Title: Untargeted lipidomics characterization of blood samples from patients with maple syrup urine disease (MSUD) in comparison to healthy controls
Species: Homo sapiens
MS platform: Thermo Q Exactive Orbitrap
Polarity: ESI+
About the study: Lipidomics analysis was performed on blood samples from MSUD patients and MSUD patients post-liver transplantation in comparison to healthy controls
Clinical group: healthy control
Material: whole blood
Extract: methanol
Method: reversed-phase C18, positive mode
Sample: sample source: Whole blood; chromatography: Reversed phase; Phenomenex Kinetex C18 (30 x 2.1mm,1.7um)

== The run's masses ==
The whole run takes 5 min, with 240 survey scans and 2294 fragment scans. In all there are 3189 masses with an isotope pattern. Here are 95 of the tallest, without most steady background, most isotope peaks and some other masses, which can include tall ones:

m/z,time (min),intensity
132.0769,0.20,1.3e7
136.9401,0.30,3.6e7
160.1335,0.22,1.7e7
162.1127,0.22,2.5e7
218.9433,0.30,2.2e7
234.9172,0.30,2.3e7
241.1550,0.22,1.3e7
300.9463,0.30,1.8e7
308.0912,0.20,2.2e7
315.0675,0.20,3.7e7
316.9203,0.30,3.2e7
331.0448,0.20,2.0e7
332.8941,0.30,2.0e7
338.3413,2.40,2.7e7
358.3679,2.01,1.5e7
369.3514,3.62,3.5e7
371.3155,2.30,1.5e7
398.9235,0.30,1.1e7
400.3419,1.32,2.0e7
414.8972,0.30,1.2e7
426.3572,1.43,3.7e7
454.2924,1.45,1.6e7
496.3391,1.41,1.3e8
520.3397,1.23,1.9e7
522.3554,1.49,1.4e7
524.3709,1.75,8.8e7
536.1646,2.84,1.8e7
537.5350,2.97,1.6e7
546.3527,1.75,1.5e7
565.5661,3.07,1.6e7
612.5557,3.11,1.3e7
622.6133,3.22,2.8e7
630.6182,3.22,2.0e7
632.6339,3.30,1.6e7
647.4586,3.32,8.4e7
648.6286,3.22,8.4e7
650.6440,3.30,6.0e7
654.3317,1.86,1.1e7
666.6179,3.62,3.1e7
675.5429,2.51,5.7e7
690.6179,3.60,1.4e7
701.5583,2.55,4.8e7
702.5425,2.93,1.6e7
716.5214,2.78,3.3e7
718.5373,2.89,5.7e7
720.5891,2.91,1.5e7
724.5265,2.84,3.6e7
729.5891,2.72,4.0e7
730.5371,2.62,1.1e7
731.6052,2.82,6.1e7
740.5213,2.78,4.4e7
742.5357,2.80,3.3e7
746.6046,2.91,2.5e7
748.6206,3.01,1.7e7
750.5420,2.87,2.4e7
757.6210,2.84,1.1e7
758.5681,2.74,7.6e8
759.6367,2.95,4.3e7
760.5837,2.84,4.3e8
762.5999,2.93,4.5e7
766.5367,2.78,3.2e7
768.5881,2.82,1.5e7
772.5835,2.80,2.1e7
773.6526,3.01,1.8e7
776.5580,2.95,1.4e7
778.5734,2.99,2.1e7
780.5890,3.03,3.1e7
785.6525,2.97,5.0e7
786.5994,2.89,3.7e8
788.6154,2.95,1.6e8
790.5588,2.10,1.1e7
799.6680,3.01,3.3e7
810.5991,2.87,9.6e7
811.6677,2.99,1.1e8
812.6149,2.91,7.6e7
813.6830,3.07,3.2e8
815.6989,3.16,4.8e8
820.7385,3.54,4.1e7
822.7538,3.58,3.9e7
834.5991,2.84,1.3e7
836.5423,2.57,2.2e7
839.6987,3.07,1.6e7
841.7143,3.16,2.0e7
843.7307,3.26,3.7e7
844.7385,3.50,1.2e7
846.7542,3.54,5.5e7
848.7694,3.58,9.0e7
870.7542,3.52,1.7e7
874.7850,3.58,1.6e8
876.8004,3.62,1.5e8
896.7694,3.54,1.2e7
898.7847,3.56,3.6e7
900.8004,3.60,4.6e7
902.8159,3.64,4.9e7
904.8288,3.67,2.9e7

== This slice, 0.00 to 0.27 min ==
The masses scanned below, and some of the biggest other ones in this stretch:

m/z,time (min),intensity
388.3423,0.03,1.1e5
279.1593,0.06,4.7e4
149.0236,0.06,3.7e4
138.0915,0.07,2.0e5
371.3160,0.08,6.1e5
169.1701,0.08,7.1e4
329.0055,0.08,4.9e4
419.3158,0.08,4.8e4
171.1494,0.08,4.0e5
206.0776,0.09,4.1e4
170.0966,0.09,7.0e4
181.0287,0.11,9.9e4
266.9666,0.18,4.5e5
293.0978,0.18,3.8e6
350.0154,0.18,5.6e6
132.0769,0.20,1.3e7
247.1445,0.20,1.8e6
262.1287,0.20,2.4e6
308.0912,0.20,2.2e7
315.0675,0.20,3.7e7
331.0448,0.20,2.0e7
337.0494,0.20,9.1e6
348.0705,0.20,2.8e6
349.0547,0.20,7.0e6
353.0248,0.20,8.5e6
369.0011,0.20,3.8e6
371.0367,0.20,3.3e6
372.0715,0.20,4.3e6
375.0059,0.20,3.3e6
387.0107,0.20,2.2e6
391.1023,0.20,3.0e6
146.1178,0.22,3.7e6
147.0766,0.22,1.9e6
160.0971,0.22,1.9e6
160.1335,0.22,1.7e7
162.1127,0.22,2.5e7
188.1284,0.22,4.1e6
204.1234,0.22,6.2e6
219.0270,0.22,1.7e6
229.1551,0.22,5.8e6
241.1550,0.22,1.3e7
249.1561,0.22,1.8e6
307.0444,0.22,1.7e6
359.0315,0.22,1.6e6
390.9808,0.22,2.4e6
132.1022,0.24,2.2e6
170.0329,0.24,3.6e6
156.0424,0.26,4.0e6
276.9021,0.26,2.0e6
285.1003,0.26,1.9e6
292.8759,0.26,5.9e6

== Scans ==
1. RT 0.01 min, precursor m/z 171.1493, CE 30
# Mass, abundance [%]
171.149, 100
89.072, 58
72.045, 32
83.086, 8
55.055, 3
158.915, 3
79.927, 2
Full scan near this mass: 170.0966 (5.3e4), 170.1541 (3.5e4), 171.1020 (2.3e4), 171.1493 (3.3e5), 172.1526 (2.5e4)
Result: C9H19N2O+; most likely C9H18N2O as [M+H]+. No structure assigned.
Fragment ions:
- 55.055 C4H7+
- 72.045 C3H6NO+ (C6H13N lost)
- 83.086 C6H11+ (C3H8N2O lost)
- 89.072 C3H9N2O+ (C6H10 lost)
- 171.149 C9H19N2O+ (precursor)
Possible structures for C9H18N2O [M+H]+ (probability):
- 3-Cyclohexyl-1,1-dimethylurea, CN(C)C(=O)NC1CCCCC1: 0.28
- other: 0.72

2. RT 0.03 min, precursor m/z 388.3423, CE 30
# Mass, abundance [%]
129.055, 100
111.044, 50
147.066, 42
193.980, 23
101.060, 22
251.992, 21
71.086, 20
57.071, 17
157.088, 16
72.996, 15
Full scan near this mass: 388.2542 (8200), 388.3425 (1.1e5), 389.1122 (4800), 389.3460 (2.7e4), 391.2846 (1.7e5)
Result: Di(2-ethylhexyl) adipate, CCCCC(CC)COC(=O)CCCCC(=O)OCC(CC)CCCC; C22H42O4, [M+NH4]+. No standard was run. Likely class: Fatty Acyls.
Fragment ions:
- 57.071 C4H9+ (*CCCC)
- 71.086 C5H11+
- 101.060 C5H9O2+
- 111.044 C6H7O2+
- 129.055 C6H9O3+
- 147.066 C6H11O4+
- 157.088 C8H13O3+
Possible structures for C22H42O4 [M+NH4]+ (probability):
- Di(2-ethylhexyl) adipate, CCCCC(CC)COC(=O)CCCCC(=O)OCC(CC)CCCC: 0.90
- other: 0.10

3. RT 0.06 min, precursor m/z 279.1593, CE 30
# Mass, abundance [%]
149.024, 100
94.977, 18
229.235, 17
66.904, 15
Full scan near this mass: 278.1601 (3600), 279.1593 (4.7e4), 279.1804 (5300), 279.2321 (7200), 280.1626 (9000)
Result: Ion formula C16H23O4+; adduct and structure open. Likely class: Benzene and substituted derivatives.
Fragment ions:
- 149.024 C8H5O3+
Possible structures for C16H22O4 [M+H]+ (probability):
- Diisobutyl phthalate, CC(C)COC(=O)c1ccccc1C(=O)OCC(C)C: 0.27
- Dibutyl phthalate, CCCCOC(=O)c1ccccc1C(=O)OCCCC: 0.06
- Octyl hydrogen phthalate, CCCCCCCCOC(=O)c1ccccc1C(=O)O: 0.05
- other: 0.62

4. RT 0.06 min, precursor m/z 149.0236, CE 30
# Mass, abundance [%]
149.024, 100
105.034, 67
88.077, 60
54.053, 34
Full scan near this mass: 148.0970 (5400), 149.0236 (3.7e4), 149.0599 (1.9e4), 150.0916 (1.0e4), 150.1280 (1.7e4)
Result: Best ion formula, uncertain: C8H5O3+. This scan alone may not settle the call. The spectrum may be mixed.

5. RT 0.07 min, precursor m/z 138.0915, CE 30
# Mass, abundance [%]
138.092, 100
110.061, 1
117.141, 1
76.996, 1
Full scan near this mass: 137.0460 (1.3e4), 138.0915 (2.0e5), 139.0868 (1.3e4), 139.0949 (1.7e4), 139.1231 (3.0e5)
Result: C8H12NO+; most likely C8H11NO as [M+H]+. No structure assigned.

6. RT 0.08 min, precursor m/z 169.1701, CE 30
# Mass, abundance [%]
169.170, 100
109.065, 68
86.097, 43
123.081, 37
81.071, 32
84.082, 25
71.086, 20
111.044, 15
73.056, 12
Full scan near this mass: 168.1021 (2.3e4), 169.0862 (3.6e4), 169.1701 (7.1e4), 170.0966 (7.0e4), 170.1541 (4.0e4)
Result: Best ion formula, uncertain: C10H21N2+. This spectrum alone may not be enough to confirm it. The spectrum may be mixed.

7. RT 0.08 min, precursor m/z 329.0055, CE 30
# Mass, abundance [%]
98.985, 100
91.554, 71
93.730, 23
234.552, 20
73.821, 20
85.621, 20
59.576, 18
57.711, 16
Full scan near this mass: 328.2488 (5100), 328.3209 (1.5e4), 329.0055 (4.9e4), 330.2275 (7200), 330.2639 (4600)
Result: Best ion formula, uncertain: C9H19Cl3O4P+. The selected precursor is its M+2 isotope peak.

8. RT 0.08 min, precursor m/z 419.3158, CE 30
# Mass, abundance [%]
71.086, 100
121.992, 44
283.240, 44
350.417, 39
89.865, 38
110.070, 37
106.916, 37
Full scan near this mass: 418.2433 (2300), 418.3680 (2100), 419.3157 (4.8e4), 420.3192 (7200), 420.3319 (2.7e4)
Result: Best ion formula, uncertain: C26H43O4+. Some main peaks are unassigned, so the spectrum may be mixed.

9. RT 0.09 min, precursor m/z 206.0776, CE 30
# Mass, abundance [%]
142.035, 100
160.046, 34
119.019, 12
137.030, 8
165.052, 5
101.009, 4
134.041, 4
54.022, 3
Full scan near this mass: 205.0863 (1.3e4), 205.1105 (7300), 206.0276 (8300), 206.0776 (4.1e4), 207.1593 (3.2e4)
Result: Likely magnesium adduct ion: MgC8H12N3O2+.

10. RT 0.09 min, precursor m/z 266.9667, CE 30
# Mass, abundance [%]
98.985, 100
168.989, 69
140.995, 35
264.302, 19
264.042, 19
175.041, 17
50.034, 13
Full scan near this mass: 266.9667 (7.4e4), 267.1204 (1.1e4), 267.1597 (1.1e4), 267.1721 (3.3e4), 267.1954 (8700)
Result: Best ion formula, uncertain: C3H9O10P2+. This scan alone may not settle the call. The spectrum may be mixed.

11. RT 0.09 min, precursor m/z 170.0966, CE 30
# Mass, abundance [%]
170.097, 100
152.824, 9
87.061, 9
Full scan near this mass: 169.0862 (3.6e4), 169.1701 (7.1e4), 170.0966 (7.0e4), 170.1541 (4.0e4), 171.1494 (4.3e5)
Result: Best ion formula, uncertain: C12H12N+. This scan alone may not settle the call. The spectrum may be mixed.

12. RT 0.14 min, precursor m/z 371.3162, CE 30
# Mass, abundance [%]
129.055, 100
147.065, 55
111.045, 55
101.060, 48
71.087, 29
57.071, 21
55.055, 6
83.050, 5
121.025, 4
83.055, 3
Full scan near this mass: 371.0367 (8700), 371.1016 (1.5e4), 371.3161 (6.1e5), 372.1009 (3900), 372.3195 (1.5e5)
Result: C22H42O4, seen as [M+H]+. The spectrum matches Di(2-ethylhexyl) adipate, CCCCC(CC)COC(=O)CCCCC(=O)OCC(CC)CCCC (MSI level 2). Belongs to Lipids and lipid-like molecules > Fatty Acyls.
Fragment ions:
- 55.055 C4H7+
- 57.071 C4H9+ (*CCCC)
- 71.087 C5H11+
- 83.050 C5H7O+
- 101.060 C5H9O2+
- 111.045 C6H7O2+
- 129.055 C6H9O3+
- 147.065 C6H11O4+

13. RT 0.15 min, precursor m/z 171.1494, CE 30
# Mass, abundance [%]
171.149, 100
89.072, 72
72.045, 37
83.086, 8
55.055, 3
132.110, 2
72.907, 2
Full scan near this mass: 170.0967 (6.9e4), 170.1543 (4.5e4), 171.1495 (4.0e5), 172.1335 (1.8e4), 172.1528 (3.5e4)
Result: C9H19N2O+; most likely C9H18N2O as [M+H]+. No structure assigned.
Fragment ions:
- 55.055 C4H7+
- 72.045 C3H6NO+ (C6H13N lost)
- 83.086 C6H11+ (C3H8N2O lost)
- 89.072 C3H9N2O+ (C6H10 lost)
- 171.149 C9H19N2O+ (precursor)
Possible structures for C9H18N2O [M+H]+ (probability):
- 3-Cyclohexyl-1,1-dimethylurea, CN(C)C(=O)NC1CCCCC1: 0.28
- other: 0.72

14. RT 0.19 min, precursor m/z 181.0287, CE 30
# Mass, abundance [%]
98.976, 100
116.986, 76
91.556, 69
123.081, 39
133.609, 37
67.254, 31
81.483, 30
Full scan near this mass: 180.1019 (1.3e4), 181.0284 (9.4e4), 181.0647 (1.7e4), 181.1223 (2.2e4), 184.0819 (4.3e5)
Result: Reads as inorganic or metal-containing ion.

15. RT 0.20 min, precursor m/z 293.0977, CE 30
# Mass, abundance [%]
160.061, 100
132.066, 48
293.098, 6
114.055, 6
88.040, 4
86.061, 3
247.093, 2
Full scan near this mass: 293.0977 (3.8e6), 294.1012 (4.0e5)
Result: Neutral formula C10H16N2O8 ([M+H]+); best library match EDTA, SMILES O=C(O)CN(CCN(CC(=O)O)CC(=O)O)CC(=O)O. Belongs to Carboxylic acids and derivatives.
Fragment ions:
- 86.061 C4H8NO+
- 88.040 C3H6NO2+
- 114.055 C5H8NO2+
- 132.066 C5H10NO3+
- 160.061 C6H10NO4+ (*CCN(CC(=O)O)CC(=O)O)
- 293.098 C10H17N2O8+ (precursor)

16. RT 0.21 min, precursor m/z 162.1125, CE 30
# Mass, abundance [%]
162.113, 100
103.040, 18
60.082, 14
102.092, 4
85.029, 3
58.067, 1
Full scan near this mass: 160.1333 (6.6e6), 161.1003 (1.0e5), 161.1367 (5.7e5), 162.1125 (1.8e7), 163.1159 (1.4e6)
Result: Ion formula C7H16NO3+; adduct and structure open.
Fragment ions:
- 60.082 C3H10N+
- 85.029 C4H5O2+
- 102.092 C5H12NO+ (C2H4O2 lost)
- 103.040 C4H7O3+ (C3H9N lost)
- 162.113 C7H16NO3+ (precursor)

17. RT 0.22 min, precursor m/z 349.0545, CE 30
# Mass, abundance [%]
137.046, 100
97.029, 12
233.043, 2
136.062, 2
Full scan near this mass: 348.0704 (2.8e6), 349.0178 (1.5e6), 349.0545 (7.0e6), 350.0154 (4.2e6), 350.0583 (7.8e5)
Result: [M+H]+ of C10H13N4O8P, probably Inosine-5'-monophosphate, O=c1nc[nH]c2c1ncn2C1OC(COP(=O)(O)O)C(O)C1O. Likely class: Purine nucleotides.
Fragment ions:
- 97.029 C5H5O2+
Possible structures for C10H13N4O8P [M+H]+ (probability):
- Inosine-5'-monophosphate, O=c1nc[nH]c2c1ncn2C1OC(COP(=O)(O)O)C(O)C1O: 0.88
- other: 0.12

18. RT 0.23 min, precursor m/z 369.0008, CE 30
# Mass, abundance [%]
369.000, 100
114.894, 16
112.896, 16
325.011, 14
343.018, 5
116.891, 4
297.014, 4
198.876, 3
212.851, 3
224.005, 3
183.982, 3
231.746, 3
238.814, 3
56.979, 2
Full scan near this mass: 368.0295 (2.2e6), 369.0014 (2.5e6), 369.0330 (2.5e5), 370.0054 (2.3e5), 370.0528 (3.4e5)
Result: Reads as inorganic or metal-containing ion.

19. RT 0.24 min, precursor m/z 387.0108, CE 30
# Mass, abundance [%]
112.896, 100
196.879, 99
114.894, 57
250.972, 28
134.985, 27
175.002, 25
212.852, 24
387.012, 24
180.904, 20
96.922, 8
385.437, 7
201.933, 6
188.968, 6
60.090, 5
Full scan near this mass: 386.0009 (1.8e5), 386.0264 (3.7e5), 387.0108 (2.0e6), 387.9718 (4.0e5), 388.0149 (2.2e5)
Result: Appears at about the same time as scan 17, and together they fit one molecule, C10H13N4O8P, as [M+H]+ there and [M+K]+ here. Without that clue: Reads as inorganic or metal-containing ion.

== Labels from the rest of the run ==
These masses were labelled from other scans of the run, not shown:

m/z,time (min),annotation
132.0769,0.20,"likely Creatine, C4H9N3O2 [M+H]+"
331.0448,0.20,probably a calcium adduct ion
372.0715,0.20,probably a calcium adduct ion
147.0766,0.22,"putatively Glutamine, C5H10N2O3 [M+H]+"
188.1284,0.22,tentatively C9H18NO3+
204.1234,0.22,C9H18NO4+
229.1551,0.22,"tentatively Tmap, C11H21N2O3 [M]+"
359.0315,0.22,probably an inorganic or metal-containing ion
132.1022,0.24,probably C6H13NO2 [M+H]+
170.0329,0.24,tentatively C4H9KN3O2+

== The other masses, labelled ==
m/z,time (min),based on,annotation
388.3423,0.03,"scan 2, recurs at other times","Di(2-ethylhexyl) adipate, C22H42O4 [M+NH4]+, usually a lab contaminant (perhaps background, or a peak's tail)"
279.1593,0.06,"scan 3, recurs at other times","C16H23O4+ (perhaps background, or a peak's tail)"
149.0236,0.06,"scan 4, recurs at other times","tentatively C8H5O3+ (the spectrum may be mixed) (perhaps background, or a peak's tail)"
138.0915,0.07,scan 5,probably C8H11NO [M+H]+
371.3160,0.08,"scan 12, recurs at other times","putatively Di(2-ethylhexyl) adipate, C22H42O4 [M+H]+, usually a lab contaminant (perhaps background, or a peak's tail)"
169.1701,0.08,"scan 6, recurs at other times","tentatively C10H21N2+ (the spectrum may be mixed) (perhaps background, or a peak's tail)"
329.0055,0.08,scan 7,perhaps an isotope peak of C9H19Cl3O4P+
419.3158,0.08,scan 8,tentatively C26H43O4+ (the spectrum may be mixed)
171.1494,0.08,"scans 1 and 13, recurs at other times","probably C9H18N2O [M+H]+ (perhaps background, or a peak's tail)"
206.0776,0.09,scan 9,probably a magnesium adduct ion
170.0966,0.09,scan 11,tentatively C12H12N+ (the spectrum may be mixed)
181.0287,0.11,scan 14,probably an inorganic or metal-containing ion
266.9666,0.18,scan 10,tentatively C3H9O10P2+ (the spectrum may be mixed)
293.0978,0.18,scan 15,"putatively EDTA, C10H16N2O8 [M+H]+, usually a lab contaminant"
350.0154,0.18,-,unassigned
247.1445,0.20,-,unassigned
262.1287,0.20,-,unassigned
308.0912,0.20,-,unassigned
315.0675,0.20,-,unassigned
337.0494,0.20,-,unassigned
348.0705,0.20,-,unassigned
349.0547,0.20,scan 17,"likely Inosine-5'-monophosphate, C10H13N4O8P [M+H]+"
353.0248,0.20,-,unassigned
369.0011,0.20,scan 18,probably an inorganic or metal-containing ion
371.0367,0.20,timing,probably [M+Na]+ of the molecule that gives 349.0547 (likely Inosine-5'-monophosphate)
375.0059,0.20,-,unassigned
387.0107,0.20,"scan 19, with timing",probably [M+K]+ of the molecule that gives 349.0547 (likely Inosine-5'-monophosphate)
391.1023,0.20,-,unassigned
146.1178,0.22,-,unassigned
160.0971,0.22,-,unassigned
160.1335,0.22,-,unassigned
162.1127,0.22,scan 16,C7H16NO3+
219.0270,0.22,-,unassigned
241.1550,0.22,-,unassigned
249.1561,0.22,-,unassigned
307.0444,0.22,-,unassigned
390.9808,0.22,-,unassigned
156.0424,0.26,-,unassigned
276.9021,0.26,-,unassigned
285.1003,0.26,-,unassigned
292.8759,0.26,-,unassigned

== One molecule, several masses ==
- At 0.20 min, 3 masses probably come from one molecule, likely Inosine-5'-monophosphate (C10H13N4O8P): 349.0547 [M+H]+, 371.0367 [M+Na]+ and 387.0107 [M+K]+.